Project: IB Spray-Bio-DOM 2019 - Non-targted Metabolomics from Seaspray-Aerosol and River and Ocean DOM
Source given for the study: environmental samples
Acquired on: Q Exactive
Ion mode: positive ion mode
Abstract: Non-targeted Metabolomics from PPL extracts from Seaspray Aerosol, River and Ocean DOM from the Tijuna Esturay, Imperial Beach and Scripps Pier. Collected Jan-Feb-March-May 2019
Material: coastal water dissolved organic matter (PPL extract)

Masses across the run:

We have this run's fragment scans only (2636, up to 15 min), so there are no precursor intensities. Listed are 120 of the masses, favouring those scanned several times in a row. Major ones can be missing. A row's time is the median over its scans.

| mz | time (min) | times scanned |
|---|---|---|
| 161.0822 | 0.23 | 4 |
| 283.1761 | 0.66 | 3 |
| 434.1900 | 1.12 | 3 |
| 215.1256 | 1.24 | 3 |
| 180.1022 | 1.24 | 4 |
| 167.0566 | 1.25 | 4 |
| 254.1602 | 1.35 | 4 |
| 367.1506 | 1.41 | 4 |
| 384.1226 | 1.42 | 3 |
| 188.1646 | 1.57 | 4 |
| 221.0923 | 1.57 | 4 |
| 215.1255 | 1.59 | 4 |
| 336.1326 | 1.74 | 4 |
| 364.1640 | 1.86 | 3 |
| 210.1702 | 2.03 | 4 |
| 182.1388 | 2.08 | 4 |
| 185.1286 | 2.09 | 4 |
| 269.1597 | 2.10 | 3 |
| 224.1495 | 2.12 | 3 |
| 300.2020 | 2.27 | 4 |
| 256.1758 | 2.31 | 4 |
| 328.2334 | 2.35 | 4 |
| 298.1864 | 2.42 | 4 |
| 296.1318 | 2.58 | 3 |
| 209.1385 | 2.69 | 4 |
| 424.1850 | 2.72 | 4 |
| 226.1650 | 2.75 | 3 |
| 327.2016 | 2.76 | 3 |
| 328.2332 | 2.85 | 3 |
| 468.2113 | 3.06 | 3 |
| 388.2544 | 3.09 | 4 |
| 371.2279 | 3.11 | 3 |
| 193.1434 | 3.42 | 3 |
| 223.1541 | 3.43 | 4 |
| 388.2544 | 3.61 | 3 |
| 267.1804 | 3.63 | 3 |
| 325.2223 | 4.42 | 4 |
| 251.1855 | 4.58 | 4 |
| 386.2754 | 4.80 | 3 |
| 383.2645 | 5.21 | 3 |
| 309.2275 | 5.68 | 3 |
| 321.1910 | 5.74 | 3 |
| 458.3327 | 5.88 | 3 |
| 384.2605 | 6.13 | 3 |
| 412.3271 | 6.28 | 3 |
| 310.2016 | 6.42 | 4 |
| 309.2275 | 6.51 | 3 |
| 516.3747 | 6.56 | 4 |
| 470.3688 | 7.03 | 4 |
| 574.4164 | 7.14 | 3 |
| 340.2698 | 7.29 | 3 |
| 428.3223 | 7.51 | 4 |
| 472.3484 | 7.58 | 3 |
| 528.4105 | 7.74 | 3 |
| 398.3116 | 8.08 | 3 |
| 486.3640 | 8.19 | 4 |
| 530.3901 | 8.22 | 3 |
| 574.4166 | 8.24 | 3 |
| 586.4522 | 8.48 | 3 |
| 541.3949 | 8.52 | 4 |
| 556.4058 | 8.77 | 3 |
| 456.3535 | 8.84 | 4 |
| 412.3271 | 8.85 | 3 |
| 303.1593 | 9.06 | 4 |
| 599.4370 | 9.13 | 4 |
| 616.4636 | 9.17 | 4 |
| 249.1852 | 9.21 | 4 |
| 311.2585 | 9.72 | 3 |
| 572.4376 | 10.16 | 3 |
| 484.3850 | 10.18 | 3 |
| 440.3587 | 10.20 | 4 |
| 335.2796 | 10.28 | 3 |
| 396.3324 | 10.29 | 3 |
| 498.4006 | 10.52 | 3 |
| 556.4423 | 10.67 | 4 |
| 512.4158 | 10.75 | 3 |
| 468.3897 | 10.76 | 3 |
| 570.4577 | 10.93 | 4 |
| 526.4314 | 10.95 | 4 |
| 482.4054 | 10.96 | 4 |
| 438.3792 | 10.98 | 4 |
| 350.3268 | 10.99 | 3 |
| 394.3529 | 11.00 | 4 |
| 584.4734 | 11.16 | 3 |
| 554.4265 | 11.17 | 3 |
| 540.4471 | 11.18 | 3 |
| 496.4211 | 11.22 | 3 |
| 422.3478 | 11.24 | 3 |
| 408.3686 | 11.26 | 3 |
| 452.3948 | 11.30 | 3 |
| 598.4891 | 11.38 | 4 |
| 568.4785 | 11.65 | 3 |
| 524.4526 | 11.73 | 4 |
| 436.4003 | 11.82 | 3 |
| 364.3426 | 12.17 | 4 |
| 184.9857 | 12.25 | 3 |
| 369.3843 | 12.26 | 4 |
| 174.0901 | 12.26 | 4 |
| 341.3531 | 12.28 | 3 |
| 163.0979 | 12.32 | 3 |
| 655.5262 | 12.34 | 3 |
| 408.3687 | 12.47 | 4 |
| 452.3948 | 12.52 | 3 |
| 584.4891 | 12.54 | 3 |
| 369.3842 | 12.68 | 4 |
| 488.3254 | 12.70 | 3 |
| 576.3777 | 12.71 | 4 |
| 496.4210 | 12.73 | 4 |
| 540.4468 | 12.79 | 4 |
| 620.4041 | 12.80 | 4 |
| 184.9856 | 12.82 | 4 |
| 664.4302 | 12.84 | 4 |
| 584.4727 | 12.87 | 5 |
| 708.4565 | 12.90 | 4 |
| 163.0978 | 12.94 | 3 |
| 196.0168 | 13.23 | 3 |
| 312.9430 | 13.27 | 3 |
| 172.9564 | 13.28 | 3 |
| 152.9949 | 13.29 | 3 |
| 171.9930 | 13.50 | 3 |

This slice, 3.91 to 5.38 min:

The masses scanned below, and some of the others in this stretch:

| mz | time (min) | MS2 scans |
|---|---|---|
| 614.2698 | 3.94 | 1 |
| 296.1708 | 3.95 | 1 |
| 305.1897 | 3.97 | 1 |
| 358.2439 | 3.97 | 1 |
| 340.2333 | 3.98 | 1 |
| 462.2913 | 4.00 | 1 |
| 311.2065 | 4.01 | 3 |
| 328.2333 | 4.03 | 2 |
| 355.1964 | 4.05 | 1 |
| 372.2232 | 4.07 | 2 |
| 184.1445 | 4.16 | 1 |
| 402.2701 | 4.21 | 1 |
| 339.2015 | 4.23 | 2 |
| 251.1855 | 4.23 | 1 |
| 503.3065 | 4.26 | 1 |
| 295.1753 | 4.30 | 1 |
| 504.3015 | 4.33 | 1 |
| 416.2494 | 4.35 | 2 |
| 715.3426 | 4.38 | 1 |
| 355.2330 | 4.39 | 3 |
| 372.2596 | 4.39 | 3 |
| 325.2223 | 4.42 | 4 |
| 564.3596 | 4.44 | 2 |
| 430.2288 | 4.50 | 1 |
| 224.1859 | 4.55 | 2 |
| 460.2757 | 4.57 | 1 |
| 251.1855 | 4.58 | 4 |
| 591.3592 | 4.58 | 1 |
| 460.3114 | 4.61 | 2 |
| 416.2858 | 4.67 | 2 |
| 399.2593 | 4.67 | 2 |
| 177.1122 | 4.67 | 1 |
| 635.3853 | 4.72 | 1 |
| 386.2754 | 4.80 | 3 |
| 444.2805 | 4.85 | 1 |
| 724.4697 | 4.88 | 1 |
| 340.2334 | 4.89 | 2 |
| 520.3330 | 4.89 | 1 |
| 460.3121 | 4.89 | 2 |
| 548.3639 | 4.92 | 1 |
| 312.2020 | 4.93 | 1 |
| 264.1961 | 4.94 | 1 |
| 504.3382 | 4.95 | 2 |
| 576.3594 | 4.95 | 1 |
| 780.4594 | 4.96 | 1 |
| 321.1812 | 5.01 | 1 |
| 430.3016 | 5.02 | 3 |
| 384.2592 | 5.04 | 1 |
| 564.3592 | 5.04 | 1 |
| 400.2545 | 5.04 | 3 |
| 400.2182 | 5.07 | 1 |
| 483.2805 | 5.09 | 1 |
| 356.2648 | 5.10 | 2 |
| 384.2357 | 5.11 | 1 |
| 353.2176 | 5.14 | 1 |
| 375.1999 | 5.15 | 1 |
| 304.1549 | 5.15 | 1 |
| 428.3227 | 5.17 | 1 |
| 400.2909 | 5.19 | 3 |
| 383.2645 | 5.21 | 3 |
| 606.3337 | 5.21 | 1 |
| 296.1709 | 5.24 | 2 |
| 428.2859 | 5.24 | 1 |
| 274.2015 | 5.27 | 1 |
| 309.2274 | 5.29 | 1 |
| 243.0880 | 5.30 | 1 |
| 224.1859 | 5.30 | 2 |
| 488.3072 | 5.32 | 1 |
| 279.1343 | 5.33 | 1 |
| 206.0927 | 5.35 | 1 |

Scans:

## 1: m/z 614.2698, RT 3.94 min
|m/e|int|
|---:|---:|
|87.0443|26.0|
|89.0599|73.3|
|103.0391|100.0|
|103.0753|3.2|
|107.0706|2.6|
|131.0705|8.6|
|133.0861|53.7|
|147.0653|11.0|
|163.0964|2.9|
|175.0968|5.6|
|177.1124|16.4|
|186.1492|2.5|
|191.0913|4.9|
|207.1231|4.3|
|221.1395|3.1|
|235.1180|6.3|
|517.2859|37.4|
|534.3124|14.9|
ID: Neutral losses: SO3 to 534.3124. Low-mass fragments fit 147.0653 C6H11O4+, 131.0705 C6H11O3+, 103.0391 C4H7O3+, 89.0599 C4H9O2+, 87.0443 C4H7O2+. Possible markers: 89.0599 (polyethylene glycol unit). Formula candidates: C22H48NO16S+ 0.08. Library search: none.

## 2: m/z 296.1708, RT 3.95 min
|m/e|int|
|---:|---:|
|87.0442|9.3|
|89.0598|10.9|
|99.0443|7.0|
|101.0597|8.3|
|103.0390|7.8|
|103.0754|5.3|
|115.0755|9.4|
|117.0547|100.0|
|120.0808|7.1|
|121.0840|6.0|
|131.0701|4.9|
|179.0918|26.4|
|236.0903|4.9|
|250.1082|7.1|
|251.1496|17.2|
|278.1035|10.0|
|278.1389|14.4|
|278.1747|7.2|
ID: Ion C12H26NO7+, likely [M+NH4]+ of C12H22O7; structure open. Confidence 0.86.
Peak formulas, by exact mass:
- 251.1496 C11H23O6+ (CH3NO lost)
- 179.0918 C7H15O5+ (C5H11NO2 lost)
- 131.0701 C6H11O3+ (C6H15NO4 lost)
- 117.0547 C5H9O3+ (C7H17NO4 lost)
- 115.0755 C6H11O2+ (C6H15NO5 lost)
- 103.0754 C5H11O2+ (C7H15NO5 lost)
- 103.0390 C4H7O3+ (C8H19NO4 lost)
- 101.0597 C5H9O2+ (C7H17NO5 lost)
- 99.0443 C5H7O2+
- 89.0598 C4H9O2+
- 87.0442 C4H7O2+

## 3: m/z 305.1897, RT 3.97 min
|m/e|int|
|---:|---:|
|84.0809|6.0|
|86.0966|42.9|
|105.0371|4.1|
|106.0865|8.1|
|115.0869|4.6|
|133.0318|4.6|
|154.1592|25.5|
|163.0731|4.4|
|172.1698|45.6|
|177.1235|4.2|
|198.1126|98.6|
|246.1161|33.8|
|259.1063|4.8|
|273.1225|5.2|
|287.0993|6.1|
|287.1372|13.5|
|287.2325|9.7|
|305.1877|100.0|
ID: Neutral losses: C3H9N to 246.1161. Low-mass fragments fit 172.1698 C10H22NO+, 154.1592 C10H20N+, 106.0865 C4H12NO2+, 86.0966 C5H12N+, 84.0809 C5H10N+. Possible markers: 86.0966 (leucine or isoleucine immonium). Formula candidates: C14H29N2O3S+ 0.24. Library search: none.

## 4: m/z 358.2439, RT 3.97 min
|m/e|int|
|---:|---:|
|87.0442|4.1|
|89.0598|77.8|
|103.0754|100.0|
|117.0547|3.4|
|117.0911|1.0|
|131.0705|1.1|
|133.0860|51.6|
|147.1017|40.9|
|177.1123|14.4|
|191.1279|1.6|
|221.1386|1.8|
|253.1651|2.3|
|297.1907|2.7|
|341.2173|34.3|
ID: Likely COCCOCCOCCOCCOCCOCCOCCO (C15H32O8, [M+NH4]+). Confidence 0.76.
Possible structures for C15H32O8 [M+NH4]+ (probability):
- COCCOCCOCCOCCOCCOCCOCCO, p=0.76
- not listed, p=0.24
Peak formulas, by exact mass:
- 341.2173 C15H33O8+ (NH3 lost)
- 177.1123 C8H17O4+
- 147.1017 C7H15O3+ from *CCOCCOCCOC
- 103.0754 C5H11O2+ from *CCOCCOC
- 89.0598 C4H9O2+
- 87.0442 C4H7O2+

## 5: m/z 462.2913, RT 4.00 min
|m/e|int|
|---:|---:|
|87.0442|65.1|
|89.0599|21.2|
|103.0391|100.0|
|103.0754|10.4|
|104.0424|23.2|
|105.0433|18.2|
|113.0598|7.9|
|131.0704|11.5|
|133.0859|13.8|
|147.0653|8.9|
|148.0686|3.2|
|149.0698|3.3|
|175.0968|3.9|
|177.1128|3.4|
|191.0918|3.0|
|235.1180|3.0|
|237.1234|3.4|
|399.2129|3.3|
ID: Ion C19H44NO11+, likely [M+NH4]+ of C19H40O11; structure open. Confidence 0.77.
Peak formulas, by exact mass:
- 147.0653 C6H11O4+
- 131.0704 C6H11O3+
- 113.0598 C6H9O2+
- 103.0754 C5H11O2+
- 103.0391 C4H7O3+
- 89.0599 C4H9O2+
- 87.0442 C4H7O2+

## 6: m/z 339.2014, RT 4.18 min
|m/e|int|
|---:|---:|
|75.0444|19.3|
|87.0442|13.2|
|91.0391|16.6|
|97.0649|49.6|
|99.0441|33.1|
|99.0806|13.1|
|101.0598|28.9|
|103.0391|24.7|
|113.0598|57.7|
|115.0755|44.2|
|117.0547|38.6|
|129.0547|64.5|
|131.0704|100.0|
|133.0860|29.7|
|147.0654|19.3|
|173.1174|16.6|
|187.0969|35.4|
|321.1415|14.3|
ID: Best ion formula, uncertain: C15H31O8+. Confidence 0.81.
Peak formulas, by exact mass:
- 173.1174 C9H17O3+ (C6H14O5 lost)
- 147.0654 C6H11O4+ (C9H20O4 lost)
- 131.0704 C6H11O3+
- 129.0547 C6H9O3+
- 117.0547 C5H9O3+
- 115.0755 C6H11O2+
- 113.0598 C6H9O2+
- 103.0391 C4H7O3+
- 101.0598 C5H9O2+
- 99.0806 C6H11O+
- 99.0441 C5H7O2+
- 97.0649 C6H9O+
- 91.0391 C3H7O3+
- 87.0442 C4H7O2+
- 75.0444 C3H7O2+

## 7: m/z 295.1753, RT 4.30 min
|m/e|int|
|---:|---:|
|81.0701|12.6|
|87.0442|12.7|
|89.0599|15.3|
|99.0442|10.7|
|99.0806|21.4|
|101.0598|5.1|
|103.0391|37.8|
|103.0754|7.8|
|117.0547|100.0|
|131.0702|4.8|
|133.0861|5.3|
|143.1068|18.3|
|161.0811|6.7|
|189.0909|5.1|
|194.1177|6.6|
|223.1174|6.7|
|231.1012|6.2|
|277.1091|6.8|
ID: Ion C13H27O7+, likely [M+H]+ of C13H26O7; structure open. Confidence 0.88.
Peak formulas, by exact mass:
- 223.1174 C9H19O6+ (C4H8O lost)
- 161.0811 C7H13O4+ (C6H14O3 lost)
- 143.1068 C8H15O2+ (C5H12O5 lost)
- 131.0702 C6H11O3+ (C7H16O4 lost)
- 117.0547 C5H9O3+ (C8H18O4 lost)
- 103.0754 C5H11O2+ (C8H16O5 lost)
- 103.0391 C4H7O3+ (C9H20O4 lost)
- 101.0598 C5H9O2+ (C8H18O5 lost)
- 99.0806 C6H11O+ (C7H16O6 lost)
- 99.0442 C5H7O2+
- 89.0599 C4H9O2+
- 87.0442 C4H7O2+
- 81.0701 C6H9+

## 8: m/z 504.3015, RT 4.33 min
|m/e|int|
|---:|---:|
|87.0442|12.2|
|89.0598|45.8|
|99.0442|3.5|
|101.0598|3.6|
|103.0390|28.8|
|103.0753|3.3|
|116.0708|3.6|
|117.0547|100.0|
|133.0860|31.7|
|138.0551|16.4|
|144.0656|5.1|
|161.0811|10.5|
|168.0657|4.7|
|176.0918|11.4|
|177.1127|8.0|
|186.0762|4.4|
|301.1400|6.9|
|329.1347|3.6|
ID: Likely COC(=O)COCCOCCOCCOCCOCCOCCOCCOCCOCCO (C21H42O12, [M+NH4]+). Confidence 0.75.
Possible structures for C21H42O12 [M+NH4]+ (probability):
- COC(=O)COCCOCCOCCOCCOCCOCCOCCOCCOCCO, p=0.75
- not listed, p=0.25
Peak formulas, by exact mass:
- 186.0762 C8H12NO4+
- 177.1127 C8H17O4+ from *CCOCCOCCOCCO
- 176.0918 C7H14NO4+
- 168.0657 C8H10NO3+
- 161.0811 C7H13O4+
- 117.0547 C5H9O3+
- 103.0390 C4H7O3+
- 89.0598 C4H9O2+ from *CCOCCO
- 87.0442 C4H7O2+

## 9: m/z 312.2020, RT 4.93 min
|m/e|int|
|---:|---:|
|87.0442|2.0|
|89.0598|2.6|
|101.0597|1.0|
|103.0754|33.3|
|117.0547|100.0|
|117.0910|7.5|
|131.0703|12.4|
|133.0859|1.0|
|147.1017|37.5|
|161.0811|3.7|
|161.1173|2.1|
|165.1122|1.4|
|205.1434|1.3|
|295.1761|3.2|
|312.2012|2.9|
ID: Ion C13H30NO7+, likely [M+NH4]+ of C13H26O7; structure open. Confidence 0.98.
Possible structures for C13H26O7 [M+NH4]+ (probability):
- COCCOCCOCCOCCOCCC(=O)OC, p=0.48
- COCCOCCOCCOCCOCCOCC=O, p=0.04
- not listed, p=0.48
Peak formulas, by exact mass:
- 312.2012 C13H30NO7+ (precursor)
- 147.1017 C7H15O3+ (C6H15NO4 lost)
- 131.0703 C6H11O3+
- 117.0910 C6H13O2+ (C7H17NO5 lost)
- 117.0547 C5H9O3+
- 103.0754 C5H11O2+

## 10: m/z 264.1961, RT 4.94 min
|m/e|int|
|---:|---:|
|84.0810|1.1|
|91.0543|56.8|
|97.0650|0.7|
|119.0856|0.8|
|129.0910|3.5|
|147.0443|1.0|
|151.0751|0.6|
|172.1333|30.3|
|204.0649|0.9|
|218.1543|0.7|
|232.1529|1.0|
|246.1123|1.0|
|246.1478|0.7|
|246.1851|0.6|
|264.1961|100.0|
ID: Composition C16H26NO2+; not identified further. Confidence 1.00.
Peak formulas, by exact mass:
- 264.1961 C16H26NO2+ (precursor)
- 172.1333 C9H18NO2+ (C7H8 lost)
- 129.0910 C7H13O2+ (C9H13N lost)
- 91.0543 C7H7+ (C9H19NO2 lost)

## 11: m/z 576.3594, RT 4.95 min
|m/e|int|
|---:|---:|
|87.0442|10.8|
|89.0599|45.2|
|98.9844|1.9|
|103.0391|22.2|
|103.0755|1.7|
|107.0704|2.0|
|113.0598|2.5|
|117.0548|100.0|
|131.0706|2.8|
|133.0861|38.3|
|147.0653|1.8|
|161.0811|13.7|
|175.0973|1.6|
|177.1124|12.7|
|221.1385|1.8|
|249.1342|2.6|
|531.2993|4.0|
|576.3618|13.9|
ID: Ion C25H54NO13+, likely [M+NH4]+ of C25H50O13; structure open. Confidence 0.97.
Possible structures for C25H50O13 [M+NH4]+ (probability):
- CCOCCOCCOCCOCCOCCOCCOCCOCCOCCOCCOCC(=O)OC, p=0.29
- CCOC(=O)CCOCCOCCOCCOCCOCCOCCOCCOCCOCCOCCO, p=0.06
- not listed, p=0.65
Peak formulas, by exact mass:
- 576.3618 C25H54NO13+ (precursor)
- 177.1124 C8H17O4+
- 161.0811 C7H13O4+
- 117.0548 C5H9O3+
- 103.0391 C4H7O3+
- 89.0599 C4H9O2+
- 87.0442 C4H7O2+

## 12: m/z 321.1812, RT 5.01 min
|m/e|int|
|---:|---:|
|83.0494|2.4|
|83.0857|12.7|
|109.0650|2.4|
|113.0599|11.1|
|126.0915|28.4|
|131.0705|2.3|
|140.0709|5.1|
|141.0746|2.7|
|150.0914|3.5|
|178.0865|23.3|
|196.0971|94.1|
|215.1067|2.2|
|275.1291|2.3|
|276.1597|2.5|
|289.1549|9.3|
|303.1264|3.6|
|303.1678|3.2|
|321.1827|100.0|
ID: Best ion formula, uncertain: C17H25N2O4+. Confidence 0.81.
Peak formulas, by exact mass:
- 321.1827 C17H25N2O4+ (precursor)
- 289.1549 C16H21N2O3+ (CH4O lost)
- 196.0971 C10H14NO3+ (C7H11NO lost)
- 178.0865 C10H12NO2+ (C7H13NO2 lost)
- 140.0709 C7H10NO2+ (C10H15NO2 lost)
- 126.0915 C7H12NO+ (C10H13NO3 lost)
- 113.0599 C6H9O2+
- 83.0857 C6H11+

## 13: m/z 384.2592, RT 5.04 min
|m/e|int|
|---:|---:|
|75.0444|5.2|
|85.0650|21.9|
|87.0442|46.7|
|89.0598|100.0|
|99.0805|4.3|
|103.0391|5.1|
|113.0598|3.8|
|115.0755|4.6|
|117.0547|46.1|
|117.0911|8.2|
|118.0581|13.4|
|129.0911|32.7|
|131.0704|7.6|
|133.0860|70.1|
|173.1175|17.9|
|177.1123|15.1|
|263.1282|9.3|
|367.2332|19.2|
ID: Ion C17H38NO8+, likely [M+NH4]+ of C17H34O8; structure open. Confidence 0.95.
Possible structures for C17H34O8 [M+NH4]+ (probability):
- C=CCOCCOCCOCCOCCOCCOCCOCCO, p=0.48
- C=C(C)OCCOCCOCCOCCOCCOCCOCCO, p=0.07
- not listed, p=0.45
Peak formulas, by exact mass:
- 367.2332 C17H35O8+ (NH3 lost)
- 177.1123 C8H17O4+
- 173.1175 C9H17O3+
- 131.0704 C6H11O3+
- 129.0911 C7H13O2+
- 117.0911 C6H13O2+
- 117.0547 C5H9O3+
- 115.0755 C6H11O2+
- 103.0391 C4H7O3+
- 99.0805 C6H11O+
- 89.0598 C4H9O2+
- 87.0442 C4H7O2+
- 85.0650 C5H9O+
- 75.0444 C3H7O2+

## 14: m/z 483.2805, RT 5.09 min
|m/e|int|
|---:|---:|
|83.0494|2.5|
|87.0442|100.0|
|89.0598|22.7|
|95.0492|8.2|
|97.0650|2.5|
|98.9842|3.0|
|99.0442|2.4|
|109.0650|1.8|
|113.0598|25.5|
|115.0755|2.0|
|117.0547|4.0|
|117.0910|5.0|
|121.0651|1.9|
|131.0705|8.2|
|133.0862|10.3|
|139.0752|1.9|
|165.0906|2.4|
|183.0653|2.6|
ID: Best ion formula, uncertain: C22H43O11+. Confidence 0.80.
Peak formulas, by exact mass:
- 131.0705 C6H11O3+
- 117.0910 C6H13O2+
- 113.0598 C6H9O2+
- 95.0492 C6H7O+
- 89.0598 C4H9O2+
- 87.0442 C4H7O2+

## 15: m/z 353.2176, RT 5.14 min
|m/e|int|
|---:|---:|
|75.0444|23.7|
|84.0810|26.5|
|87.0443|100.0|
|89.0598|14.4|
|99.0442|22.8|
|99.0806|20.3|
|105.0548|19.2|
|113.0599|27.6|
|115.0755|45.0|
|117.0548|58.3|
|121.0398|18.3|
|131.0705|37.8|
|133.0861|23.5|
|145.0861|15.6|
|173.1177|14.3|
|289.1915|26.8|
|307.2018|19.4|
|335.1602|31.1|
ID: Low-mass fragments fit 173.1177 C9H17O3+, 145.0861 C7H13O3+, 131.0705 C6H11O3+, 117.0548 C5H9O3+, 115.0755 C6H11O2+, 113.0599 C6H9O2+, 105.0548 C4H9O3+, 99.0806 C6H11O+, 99.0442 C5H7O2+, 89.0598 C4H9O2+, 87.0443 C4H7O2+, 84.0810 C5H10N+, 75.0444 C3H7O2+. Possible markers: 84.0810 (lysine or pipecolate immonium). Formula: undetermined. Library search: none.

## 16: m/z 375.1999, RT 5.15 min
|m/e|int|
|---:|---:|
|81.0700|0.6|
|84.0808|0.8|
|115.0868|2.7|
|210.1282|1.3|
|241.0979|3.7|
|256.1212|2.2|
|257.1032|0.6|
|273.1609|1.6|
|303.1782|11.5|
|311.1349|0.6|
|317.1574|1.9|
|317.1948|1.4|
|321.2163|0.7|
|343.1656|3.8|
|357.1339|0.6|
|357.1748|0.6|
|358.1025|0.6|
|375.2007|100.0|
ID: Composition C16H32NaO8+; not identified further. This ion alone may not settle the call.

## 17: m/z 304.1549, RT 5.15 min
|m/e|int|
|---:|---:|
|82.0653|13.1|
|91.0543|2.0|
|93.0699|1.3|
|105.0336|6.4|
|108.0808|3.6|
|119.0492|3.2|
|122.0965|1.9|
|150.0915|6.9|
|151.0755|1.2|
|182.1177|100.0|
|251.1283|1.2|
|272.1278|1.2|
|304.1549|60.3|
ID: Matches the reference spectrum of Cocaine. Formula C17H21NO4, ion [M+H]+, structure COC(=O)C1C(OC(=O)c2ccccc2)CC2CCC1N2C.
Peak formulas, by exact mass:
- 304.1549 C17H22NO4+ (precursor)
- 272.1278 C16H18NO3+ (CH4O lost)
- 182.1177 C10H16NO2+ from *C1CC2CCC(C1C(=O)OC)N2C
- 150.0915 C9H12NO+ (C8H10O3 lost)
- 122.0965 C8H12N+ (C9H10O4 lost)
- 119.0492 C8H7O+ (C9H15NO3 lost)
- 108.0808 C7H10N+ (C10H12O4 lost)
- 105.0336 C7H5O+ benzoyl
- 93.0699 C7H9+
- 91.0543 C7H7+
- 82.0653 C5H8N+

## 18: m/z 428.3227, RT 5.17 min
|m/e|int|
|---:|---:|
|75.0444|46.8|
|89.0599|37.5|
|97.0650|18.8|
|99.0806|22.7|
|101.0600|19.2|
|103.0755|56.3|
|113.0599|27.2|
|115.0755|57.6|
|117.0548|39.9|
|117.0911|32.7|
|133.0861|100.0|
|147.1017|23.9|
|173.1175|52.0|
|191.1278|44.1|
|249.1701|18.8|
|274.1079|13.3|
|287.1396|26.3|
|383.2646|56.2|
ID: Neutral losses: C2H7N to 383.2646. Low-mass fragments fit 173.1175 C9H17O3+, 147.1017 C7H15O3+, 117.0911 C6H13O2+, 117.0548 C5H9O3+, 115.0755 C6H11O2+, 113.0599 C6H9O2+, 103.0755 C5H11O2+, 101.0600 C5H9O2+, 99.0806 C6H11O+, 97.0650 C6H9O+, 89.0599 C4H9O2+, 75.0444 C3H7O2+. Possible markers: 89.0599 (polyethylene glycol unit). Formula: undetermined. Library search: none.

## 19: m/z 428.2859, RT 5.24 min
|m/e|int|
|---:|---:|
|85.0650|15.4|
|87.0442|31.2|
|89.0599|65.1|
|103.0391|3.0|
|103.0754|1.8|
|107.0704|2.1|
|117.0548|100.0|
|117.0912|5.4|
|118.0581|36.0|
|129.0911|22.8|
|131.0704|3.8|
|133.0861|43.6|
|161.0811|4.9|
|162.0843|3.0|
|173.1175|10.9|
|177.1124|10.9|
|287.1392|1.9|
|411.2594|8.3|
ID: Ion C19H42NO9+, likely [M+NH4]+ of C19H38O9; structure open. Confidence 0.99.
Possible structures for C19H38O9 [M+NH4]+ (probability):
- C=CCOCCOCCOCCOCCOCCOCCOCCOCCO, p=0.19
- not listed, p=0.81
Peak formulas, by exact mass:
- 411.2594 C19H39O9+ (NH3 lost)
- 177.1124 C8H17O4+
- 173.1175 C9H17O3+
- 161.0811 C7H13O4+
- 129.0911 C7H13O2+
- 117.0912 C6H13O2+
- 117.0548 C5H9O3+
- 89.0599 C4H9O2+
- 87.0442 C4H7O2+
- 85.0650 C5H9O+

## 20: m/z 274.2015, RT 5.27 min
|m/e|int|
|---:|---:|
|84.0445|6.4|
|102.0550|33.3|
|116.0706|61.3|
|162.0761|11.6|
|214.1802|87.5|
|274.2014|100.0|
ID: Composition C14H28NO4+; not identified further. Confidence 1.00.
Peak formulas, by exact mass:
- 274.2014 C14H28NO4+ (precursor)
- 214.1802 C12H24NO2+ (C2H4O2 lost)
- 162.0761 C6H12NO4+ (C8H16 lost)
- 116.0706 C5H10NO2+ (C9H18O2 lost)
- 102.0550 C4H8NO2+ (C10H20O2 lost)
- 84.0445 C4H6NO+ (C10H22O3 lost)

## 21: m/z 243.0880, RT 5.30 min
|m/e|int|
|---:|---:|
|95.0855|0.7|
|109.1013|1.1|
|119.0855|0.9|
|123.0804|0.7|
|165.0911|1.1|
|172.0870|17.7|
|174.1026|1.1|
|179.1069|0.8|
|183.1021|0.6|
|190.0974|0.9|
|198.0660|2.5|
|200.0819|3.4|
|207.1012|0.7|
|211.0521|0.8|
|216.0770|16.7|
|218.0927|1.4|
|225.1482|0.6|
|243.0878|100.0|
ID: Formula C12H10N4O2, ion [M+H]+. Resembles lumichrome (n1c(O)nc(O)c2nc3cc(C)c(C)cc3nc12) but not peak for peak; possibly an isomer.
Peak formulas, by exact mass:
- 243.0878 C12H11N4O2+ (precursor)
- 216.0770 C11H10N3O2+ (HCN lost)
- 200.0819 C11H10N3O+ (HNCO lost)
- 198.0660 C11H8N3O+ (CH3NO lost)
- 172.0870 C10H10N3+ (C2HNO2 lost)

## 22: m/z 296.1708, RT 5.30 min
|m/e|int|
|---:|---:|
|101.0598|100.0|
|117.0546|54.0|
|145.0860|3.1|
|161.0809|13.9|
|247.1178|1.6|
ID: Composition C12H26NO7+; not identified further. Confidence 0.94.
Peak formulas, by exact mass:
- 161.0809 C7H13O4+ (C5H13NO3 lost)
- 117.0546 C5H9O3+ (C7H17NO4 lost)
- 101.0598 C5H9O2+ (C7H17NO5 lost)

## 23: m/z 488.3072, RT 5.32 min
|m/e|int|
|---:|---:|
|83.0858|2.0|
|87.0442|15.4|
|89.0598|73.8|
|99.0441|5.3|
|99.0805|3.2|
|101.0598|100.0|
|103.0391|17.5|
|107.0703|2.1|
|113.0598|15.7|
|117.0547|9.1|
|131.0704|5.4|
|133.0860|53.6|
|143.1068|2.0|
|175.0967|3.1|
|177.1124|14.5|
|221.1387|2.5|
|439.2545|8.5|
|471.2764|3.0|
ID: Ion C21H46NO11+, likely [M+NH4]+ of C21H42O11; structure open. Confidence 0.97.
Peak formulas, by exact mass:
- 439.2545 C20H39O10+
- 177.1124 C8H17O4+
- 131.0704 C6H11O3+
- 117.0547 C5H9O3+
- 113.0598 C6H9O2+
- 103.0391 C4H7O3+
- 101.0598 C5H9O2+
- 99.0441 C5H7O2+
- 89.0598 C4H9O2+
- 87.0442 C4H7O2+

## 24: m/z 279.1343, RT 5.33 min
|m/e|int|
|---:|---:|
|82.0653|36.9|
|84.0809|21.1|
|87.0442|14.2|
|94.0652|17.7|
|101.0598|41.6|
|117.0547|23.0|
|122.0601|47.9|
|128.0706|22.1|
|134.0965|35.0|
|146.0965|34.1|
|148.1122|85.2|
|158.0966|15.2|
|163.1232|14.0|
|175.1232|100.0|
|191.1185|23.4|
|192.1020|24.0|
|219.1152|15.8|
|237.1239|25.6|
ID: Composition C14H19N2O4+; not identified further. This ion alone may not settle the call. Confidence 0.91.
Peak formulas, by exact mass:
- 237.1239 C12H17N2O3+ (C2H2O lost)
- 192.1020 C11H14NO2+ (C3H5NO2 lost)
- 191.1185 C11H15N2O+ (C3H4O3 lost)
- 175.1232 C11H15N2+ (C3H4O4 lost)
- 163.1232 C10H15N2+ (C4H4O4 lost)
- 158.0966 C11H12N+ (C3H7NO4 lost)
- 148.1122 C10H14N+ (C4H5NO4 lost)
- 146.0965 C10H12N+ (C4H7NO4 lost)
- 134.0965 C9H12N+ (C5H7NO4 lost)
- 128.0706 C6H10NO2+ (C8H9NO2 lost)
- 122.0601 C7H8NO+ (C7H11NO3 lost)
- 117.0547 C5H9O3+ (C9H10N2O lost)
- 101.0598 C5H9O2+ (C9H10N2O2 lost)
- 94.0652 C6H8N+ (C8H11NO4 lost)
- 87.0442 C4H7O2+ (C10H12N2O2 lost)
- 84.0809 C5H10N+ (C9H9NO4 lost)
- 82.0653 C5H8N+ (C9H11NO4 lost)

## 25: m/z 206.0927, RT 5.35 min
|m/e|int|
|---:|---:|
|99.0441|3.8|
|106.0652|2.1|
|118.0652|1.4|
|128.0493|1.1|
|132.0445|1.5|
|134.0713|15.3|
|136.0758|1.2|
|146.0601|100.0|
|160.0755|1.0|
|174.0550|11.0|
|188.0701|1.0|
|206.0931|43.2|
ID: Ion C10H12N3O2+, likely [M+H]+ of C10H11N3O2; structure open. Confidence 0.85.
Peak formulas, by exact mass:
- 206.0931 C10H12N3O2+ (precursor)
- 146.0601 C9H8NO+ (CH4N2O lost)
- 134.0713 C7H8N3+ (C3H4O2 lost)

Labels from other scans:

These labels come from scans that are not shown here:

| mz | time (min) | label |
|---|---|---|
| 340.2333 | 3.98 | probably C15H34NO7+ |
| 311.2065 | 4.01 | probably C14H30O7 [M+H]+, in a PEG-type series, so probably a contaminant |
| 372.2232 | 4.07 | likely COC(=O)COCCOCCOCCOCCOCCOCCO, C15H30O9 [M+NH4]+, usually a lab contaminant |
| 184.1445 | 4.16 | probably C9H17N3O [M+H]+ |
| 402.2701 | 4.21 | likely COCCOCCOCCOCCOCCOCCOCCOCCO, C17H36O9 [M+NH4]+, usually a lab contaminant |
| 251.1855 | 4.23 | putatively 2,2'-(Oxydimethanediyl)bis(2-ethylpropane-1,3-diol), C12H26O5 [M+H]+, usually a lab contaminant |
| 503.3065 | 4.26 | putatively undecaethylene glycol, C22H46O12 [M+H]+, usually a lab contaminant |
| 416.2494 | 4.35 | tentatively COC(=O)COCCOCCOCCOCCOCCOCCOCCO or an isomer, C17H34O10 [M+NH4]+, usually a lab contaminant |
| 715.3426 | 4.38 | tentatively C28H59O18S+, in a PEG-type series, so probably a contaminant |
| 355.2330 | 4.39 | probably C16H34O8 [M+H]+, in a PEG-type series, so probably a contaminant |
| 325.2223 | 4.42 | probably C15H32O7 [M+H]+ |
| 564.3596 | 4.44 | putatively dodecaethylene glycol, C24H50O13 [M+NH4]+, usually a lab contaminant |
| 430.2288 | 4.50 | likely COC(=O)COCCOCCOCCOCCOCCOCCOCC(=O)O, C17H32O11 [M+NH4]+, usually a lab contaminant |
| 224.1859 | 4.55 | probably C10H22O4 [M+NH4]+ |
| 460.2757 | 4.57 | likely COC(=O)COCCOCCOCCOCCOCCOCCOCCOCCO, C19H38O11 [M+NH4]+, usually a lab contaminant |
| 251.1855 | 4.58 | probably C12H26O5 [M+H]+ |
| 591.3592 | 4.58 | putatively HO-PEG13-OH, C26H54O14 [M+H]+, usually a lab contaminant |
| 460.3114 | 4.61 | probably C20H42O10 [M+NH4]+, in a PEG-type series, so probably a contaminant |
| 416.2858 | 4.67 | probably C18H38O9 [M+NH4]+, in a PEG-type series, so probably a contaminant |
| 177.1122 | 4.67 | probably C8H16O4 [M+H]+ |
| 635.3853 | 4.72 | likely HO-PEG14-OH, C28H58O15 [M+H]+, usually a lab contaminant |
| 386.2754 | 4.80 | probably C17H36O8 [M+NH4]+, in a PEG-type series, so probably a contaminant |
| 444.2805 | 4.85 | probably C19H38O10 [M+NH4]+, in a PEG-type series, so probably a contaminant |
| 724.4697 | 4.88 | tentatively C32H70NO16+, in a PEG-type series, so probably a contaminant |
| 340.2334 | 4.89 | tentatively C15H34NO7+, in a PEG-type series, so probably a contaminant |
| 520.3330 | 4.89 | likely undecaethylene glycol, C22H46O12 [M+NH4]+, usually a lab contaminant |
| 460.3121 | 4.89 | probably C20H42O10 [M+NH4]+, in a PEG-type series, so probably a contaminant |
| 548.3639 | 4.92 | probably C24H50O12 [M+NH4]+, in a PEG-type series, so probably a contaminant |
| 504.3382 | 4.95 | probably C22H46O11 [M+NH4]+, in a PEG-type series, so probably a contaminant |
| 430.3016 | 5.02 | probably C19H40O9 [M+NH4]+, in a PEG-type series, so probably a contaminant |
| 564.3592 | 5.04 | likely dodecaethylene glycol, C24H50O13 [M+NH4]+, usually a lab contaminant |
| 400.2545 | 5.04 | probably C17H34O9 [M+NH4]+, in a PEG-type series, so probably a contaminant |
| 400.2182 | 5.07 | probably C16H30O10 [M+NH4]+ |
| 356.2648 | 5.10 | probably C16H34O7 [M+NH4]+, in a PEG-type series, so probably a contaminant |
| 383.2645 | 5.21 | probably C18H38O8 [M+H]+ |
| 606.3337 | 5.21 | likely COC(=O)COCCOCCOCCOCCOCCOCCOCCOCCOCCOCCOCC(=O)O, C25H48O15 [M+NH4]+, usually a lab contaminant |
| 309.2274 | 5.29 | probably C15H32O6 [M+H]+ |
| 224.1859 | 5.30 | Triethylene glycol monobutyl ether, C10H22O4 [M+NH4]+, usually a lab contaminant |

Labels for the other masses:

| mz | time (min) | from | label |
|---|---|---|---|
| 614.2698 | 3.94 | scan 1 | unlabelled |
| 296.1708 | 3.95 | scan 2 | probably C12H22O7 [M+NH4]+, in a PEG-type series, so probably a contaminant |
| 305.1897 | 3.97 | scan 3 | unlabelled |
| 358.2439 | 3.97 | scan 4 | likely COCCOCCOCCOCCOCCOCCOCCO, C15H32O8 [M+NH4]+, usually a lab contaminant |
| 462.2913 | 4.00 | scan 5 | probably C19H40O11 [M+NH4]+, in a PEG-type series, so probably a contaminant |
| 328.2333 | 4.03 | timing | probably [M+NH4]+ of the molecule that gives 311.2065 (C14H30O7), in a PEG-type series, so probably a contaminant |
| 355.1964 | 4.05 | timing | probably [M+H]+ of the molecule that gives 372.2232 (likely COC(=O)COCCOCCOCCOCCOCCOCCO), usually a lab contaminant |
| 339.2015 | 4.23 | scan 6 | tentatively C15H31O8+ |
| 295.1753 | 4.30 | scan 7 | probably C13H26O7 [M+H]+ |
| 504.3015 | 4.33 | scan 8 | likely COC(=O)COCCOCCOCCOCCOCCOCCOCCOCCOCCO, C21H42O12 [M+NH4]+, usually a lab contaminant |
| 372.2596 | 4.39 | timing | probably [M+NH4]+ of the molecule that gives 355.2330 (C16H34O8), in a PEG-type series, so probably a contaminant |
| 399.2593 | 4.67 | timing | probably [M+H]+ of the molecule that gives 416.2858 (C18H38O9), in a PEG-type series, so probably a contaminant |
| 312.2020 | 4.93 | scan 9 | probably C13H26O7 [M+NH4]+, in a PEG-type series, so probably a contaminant |
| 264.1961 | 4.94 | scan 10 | C16H26NO2+ |
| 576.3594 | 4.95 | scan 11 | probably C25H50O13 [M+NH4]+, in a PEG-type series, so probably a contaminant |
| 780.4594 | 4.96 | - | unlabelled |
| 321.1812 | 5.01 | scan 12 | tentatively C17H25N2O4+ |
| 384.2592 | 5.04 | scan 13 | probably C17H34O8 [M+NH4]+, in a PEG-type series, so probably a contaminant |
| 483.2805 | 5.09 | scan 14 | tentatively C22H43O11+ |
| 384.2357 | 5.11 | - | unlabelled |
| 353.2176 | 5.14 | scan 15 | unlabelled |
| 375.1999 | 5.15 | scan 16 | probably C16H32NaO8+ |
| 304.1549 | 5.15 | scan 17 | putatively Cocaine, C17H21NO4 [M+H]+ |
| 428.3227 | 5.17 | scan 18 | unlabelled |
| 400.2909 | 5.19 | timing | probably [M+NH4]+ of the molecule that gives 383.2645 (C18H38O8) |
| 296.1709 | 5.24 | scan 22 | C12H26NO7+, in a PEG-type series, so probably a contaminant |
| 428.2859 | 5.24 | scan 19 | probably C19H38O9 [M+NH4]+, in a PEG-type series, so probably a contaminant |
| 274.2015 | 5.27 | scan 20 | C14H28NO4+ |
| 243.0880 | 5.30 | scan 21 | tentatively lumichrome or an isomer, C12H10N4O2 [M+H]+ |
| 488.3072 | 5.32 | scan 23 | probably C21H42O11 [M+NH4]+, in a PEG-type series, so probably a contaminant |
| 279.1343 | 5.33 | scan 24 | probably C14H19N2O4+ |
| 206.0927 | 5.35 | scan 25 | probably C10H11N3O2 [M+H]+ |

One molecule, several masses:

- At 4.01 min, 2 masses probably come from one molecule, C14H30O7, in a PEG-type series, so probably a contaminant: 311.2065 [M+H]+ and 328.2333 [M+NH4]+.
- At 4.07 min, 2 masses probably come from one molecule, likely COC(=O)COCCOCCOCCOCCOCCOCCO (C15H30O9), usually a lab contaminant: 372.2232 [M+NH4]+ and 355.1964 [M+H]+.
- At 4.39 min, 2 masses probably come from one molecule, C16H34O8, in a PEG-type series, so probably a contaminant: 355.2330 [M+H]+ and 372.2596 [M+NH4]+.
- At 4.67 min, 2 masses probably come from one molecule, C18H38O9, in a PEG-type series, so probably a contaminant: 416.2858 [M+NH4]+ and 399.2593 [M+H]+.
- At 5.21 min, 2 masses probably come from one molecule, C18H38O8: 383.2645 [M+H]+ and 400.2909 [M+NH4]+.